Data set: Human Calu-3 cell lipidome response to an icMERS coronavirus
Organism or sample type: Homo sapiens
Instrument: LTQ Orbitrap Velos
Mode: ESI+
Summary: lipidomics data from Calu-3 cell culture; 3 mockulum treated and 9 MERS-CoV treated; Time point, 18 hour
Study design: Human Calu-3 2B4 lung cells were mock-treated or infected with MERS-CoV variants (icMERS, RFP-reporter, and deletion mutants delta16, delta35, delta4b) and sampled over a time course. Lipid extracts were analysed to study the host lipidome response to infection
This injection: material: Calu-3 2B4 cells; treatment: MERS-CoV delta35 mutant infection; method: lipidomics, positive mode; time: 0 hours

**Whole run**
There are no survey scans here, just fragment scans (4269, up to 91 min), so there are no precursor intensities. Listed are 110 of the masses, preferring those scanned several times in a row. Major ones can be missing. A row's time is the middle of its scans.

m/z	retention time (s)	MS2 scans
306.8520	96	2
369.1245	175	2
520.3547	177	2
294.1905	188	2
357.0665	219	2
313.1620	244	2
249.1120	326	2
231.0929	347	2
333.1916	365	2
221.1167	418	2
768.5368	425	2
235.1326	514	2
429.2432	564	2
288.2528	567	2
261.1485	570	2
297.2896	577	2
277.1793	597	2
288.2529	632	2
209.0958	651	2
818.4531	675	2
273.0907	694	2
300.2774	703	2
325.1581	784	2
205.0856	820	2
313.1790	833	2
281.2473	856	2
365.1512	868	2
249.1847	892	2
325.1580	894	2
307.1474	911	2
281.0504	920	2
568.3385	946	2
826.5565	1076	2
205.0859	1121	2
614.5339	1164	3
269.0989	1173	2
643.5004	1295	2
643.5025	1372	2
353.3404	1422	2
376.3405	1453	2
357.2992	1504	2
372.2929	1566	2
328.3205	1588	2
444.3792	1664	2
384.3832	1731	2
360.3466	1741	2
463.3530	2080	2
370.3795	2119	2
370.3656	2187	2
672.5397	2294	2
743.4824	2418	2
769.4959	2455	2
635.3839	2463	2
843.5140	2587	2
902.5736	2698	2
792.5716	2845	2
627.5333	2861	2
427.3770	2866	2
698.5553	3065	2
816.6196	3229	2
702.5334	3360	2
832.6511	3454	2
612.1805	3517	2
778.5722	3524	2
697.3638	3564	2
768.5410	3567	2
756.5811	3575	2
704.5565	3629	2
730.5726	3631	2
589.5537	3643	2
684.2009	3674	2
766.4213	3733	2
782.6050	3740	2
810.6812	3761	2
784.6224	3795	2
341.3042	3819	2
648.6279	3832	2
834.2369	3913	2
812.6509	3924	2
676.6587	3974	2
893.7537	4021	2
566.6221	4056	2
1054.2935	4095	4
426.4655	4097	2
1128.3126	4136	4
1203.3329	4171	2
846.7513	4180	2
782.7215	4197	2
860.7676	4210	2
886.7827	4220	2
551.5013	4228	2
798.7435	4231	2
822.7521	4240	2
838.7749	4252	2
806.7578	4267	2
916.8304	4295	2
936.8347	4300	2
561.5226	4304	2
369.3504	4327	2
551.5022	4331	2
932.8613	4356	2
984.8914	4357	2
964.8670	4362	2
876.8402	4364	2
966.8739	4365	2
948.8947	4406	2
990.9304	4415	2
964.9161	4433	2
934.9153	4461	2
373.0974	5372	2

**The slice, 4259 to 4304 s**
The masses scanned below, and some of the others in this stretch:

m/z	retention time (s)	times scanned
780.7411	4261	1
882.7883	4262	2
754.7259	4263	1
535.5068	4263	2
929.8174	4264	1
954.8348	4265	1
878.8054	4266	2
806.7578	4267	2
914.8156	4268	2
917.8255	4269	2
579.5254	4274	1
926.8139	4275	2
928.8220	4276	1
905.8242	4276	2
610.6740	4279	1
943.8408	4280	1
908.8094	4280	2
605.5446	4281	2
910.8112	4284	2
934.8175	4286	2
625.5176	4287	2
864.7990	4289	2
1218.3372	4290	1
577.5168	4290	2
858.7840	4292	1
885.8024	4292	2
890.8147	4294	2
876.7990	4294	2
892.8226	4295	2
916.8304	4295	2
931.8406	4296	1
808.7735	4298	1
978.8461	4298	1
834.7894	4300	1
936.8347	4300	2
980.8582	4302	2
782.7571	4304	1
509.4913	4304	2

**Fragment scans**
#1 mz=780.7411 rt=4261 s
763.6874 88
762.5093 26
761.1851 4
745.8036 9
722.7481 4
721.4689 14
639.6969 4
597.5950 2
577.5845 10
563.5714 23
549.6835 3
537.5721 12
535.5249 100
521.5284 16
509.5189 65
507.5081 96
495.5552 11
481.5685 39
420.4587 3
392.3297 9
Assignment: Tentative composition C49H98NO5+.

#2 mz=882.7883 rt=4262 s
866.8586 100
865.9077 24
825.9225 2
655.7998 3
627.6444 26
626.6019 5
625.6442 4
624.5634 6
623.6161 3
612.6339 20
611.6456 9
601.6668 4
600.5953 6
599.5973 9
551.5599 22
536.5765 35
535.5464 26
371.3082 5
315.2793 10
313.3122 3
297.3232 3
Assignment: Tentative composition C57H104NO5+. This scan alone may not settle the call.

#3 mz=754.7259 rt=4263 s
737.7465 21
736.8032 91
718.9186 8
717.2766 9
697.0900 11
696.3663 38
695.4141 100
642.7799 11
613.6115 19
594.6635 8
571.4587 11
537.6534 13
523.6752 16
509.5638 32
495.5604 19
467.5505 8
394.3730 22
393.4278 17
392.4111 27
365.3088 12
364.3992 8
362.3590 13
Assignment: Tentative composition C47H96NO5+.

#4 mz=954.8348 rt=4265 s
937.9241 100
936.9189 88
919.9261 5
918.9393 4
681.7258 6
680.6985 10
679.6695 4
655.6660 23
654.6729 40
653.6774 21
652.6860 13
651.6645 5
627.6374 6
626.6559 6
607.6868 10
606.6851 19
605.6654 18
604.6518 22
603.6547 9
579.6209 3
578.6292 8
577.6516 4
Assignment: Tentative composition C61H110NO6+. What was isolated is the M+2 isotope of that ion.

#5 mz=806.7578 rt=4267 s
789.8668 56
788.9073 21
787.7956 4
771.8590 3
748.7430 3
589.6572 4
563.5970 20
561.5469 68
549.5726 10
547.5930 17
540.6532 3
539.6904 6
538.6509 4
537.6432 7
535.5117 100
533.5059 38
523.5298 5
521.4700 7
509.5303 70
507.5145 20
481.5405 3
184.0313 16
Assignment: Tentative composition C51H100NO5+.

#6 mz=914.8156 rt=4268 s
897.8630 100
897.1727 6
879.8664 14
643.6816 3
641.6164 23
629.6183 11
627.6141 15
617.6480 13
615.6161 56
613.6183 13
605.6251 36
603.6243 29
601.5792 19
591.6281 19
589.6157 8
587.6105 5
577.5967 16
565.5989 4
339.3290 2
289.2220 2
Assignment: Tentative composition C58H108NO6+. This scan alone may not settle the call.

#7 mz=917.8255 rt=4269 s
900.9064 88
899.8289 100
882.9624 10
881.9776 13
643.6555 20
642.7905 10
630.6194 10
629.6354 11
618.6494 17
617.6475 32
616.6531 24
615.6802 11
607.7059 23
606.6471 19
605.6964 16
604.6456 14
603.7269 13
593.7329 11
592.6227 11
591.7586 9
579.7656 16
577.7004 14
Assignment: Tentative composition C57H109N2O6+. This scan alone may not settle the call.

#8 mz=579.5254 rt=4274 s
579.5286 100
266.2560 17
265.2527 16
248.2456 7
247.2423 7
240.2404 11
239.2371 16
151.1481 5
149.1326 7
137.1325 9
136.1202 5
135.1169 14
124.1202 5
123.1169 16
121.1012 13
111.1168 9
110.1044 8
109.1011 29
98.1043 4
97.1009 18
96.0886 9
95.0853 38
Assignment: Fragments with one fitting formula: 151.1481 C11H19+, 149.1326 C11H17+, 137.1325 C10H17+, 135.1169 C10H15+, 123.1169 C9H15+, 121.1012 C9H13+, 111.1168 C8H15+, 109.1011 C8H13+, 97.1009 C7H13+, 95.0853 C7H11+.

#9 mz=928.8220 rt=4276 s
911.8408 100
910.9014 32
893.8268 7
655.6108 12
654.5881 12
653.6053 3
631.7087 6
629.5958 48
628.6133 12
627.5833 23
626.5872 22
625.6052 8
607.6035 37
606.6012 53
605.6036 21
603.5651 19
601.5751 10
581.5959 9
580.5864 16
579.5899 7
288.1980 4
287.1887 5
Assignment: Tentative composition C59H108NO6+. What was isolated is the M+2 isotope of that ion.

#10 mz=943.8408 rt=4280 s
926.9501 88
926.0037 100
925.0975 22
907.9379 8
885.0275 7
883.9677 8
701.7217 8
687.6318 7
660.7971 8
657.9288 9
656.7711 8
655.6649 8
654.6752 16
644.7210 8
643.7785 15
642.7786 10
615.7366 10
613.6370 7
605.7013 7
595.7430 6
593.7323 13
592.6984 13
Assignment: Tentative composition C59H111N2O6+. This ion alone may not settle the call. Some main peaks are unassigned, so the spectrum may be mixed.

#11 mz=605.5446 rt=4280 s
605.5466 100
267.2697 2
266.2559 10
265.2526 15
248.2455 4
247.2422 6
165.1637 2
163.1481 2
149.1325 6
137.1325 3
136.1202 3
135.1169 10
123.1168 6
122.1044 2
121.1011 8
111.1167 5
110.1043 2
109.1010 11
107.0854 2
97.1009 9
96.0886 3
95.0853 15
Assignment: Ranked ion formulas (unconfirmed): C34H73N2O6+ 0.10. Fragments with one fitting formula: 165.1637 C12H21+, 163.1481 C12H19+, 149.1325 C11H17+, 137.1325 C10H17+, 135.1169 C10H15+, 123.1168 C9H15+, 121.1011 C9H13+, 111.1167 C8H15+, 109.1010 C8H13+, 107.0854 C8H11+, 97.1009 C7H13+, 95.0853 C7H11+.

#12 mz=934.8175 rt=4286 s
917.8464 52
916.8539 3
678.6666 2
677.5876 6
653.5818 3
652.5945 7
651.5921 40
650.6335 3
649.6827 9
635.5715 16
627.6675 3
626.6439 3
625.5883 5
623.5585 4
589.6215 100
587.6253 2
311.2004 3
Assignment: Tentative composition C61H108NO5+. This scan alone may not settle the call.

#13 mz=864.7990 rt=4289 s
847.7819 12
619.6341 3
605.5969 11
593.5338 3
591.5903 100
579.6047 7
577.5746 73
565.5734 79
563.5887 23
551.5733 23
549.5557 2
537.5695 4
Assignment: Tentative composition C54H106NO6+. This scan alone may not settle the call.

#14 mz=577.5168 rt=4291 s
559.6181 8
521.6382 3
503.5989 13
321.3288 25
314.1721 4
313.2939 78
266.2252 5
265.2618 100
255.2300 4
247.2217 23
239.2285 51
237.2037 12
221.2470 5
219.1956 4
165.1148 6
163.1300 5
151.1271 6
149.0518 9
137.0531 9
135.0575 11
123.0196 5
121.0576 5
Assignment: Composition C37H69O4+; not identified further. This scan alone may not settle the call.

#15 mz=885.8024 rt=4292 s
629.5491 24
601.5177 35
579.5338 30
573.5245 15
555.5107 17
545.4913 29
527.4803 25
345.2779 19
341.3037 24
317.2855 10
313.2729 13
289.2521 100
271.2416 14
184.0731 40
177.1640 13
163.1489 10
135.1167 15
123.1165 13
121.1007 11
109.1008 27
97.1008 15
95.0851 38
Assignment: Fragments with one fitting formula: 135.1167 C10H15+, 123.1165 C9H15+, 121.1007 C9H13+, 109.1008 C8H13+, 97.1008 C7H13+, 95.0851 C7H11+.

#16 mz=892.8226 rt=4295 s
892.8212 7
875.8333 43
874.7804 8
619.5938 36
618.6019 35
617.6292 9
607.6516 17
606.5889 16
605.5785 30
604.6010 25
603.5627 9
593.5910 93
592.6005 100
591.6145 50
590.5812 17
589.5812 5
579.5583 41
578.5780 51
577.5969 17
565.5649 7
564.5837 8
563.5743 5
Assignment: Tentative composition C56H108NO6+. What was isolated is the M+2 isotope of that ion.

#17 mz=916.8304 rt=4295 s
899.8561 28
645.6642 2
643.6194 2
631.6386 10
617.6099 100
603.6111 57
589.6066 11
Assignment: Composition C58H110NO6+; not identified further. Class: Glycerolipids. This scan alone may not settle the call.
Fragment ions:
  631.6386 C43H83O2+

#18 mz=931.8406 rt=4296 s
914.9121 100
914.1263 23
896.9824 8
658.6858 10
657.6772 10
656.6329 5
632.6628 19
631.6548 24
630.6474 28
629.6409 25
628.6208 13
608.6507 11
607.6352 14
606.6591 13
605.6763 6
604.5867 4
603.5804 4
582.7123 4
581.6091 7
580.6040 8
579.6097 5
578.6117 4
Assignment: Tentative composition C58H111N2O6+. This ion alone may not settle the call.

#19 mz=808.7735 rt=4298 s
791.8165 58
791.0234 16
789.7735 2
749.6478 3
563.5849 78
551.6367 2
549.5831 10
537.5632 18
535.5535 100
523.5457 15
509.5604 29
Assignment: Tentative composition C51H102NO5+. This scan alone may not settle the call.

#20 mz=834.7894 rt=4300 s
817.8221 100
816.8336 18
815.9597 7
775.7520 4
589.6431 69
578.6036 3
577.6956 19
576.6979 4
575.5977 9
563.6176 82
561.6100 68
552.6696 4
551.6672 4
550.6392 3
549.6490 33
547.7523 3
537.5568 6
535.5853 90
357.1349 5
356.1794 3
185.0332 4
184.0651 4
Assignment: Tentative composition C53H104NO5+.

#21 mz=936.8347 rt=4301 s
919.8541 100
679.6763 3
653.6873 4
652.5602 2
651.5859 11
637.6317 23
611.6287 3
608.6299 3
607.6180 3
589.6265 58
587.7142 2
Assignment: Tentative composition C61H110NO5+. This scan alone may not settle the call.

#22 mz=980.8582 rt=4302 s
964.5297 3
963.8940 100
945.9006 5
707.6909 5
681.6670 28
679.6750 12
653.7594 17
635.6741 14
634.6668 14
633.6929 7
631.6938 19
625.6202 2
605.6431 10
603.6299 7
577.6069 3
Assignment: Composition C63H114NO6+; not identified further. This scan alone may not settle the call.

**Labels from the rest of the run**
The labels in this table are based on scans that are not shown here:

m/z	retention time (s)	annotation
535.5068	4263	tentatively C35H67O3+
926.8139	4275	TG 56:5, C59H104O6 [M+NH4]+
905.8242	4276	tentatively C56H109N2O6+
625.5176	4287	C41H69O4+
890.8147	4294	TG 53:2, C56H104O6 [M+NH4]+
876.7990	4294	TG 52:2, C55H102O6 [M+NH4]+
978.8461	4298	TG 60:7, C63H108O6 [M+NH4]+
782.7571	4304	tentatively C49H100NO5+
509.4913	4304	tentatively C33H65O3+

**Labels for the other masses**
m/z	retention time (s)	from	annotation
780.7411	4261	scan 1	tentatively C49H98NO5+
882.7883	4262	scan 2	tentatively C57H104NO5+
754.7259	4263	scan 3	tentatively C47H96NO5+
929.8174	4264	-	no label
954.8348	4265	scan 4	perhaps an isotope peak of C61H110NO6+
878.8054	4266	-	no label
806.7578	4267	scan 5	tentatively C51H100NO5+
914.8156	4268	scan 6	tentatively C58H108NO6+
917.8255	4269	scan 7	tentatively C57H109N2O6+
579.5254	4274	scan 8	no label
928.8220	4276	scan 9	perhaps an isotope peak of C59H108NO6+
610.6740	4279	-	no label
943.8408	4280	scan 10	tentatively C59H111N2O6+ (the spectrum may be mixed)
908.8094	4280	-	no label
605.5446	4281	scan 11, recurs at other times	no label (perhaps background, or a peak's tail)
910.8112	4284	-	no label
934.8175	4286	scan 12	tentatively C61H108NO5+
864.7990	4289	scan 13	tentatively C54H106NO6+
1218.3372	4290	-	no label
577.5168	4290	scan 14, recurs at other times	probably C37H69O4+ (perhaps background, or a peak's tail)
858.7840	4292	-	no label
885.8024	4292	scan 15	no label
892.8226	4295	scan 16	perhaps an isotope peak of C56H108NO6+
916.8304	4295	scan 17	probably C58H110NO6+
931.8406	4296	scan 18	tentatively C58H111N2O6+
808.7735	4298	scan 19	tentatively C51H102NO5+
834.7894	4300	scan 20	tentatively C53H104NO5+
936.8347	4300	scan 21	tentatively C61H110NO5+
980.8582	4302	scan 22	probably C63H114NO6+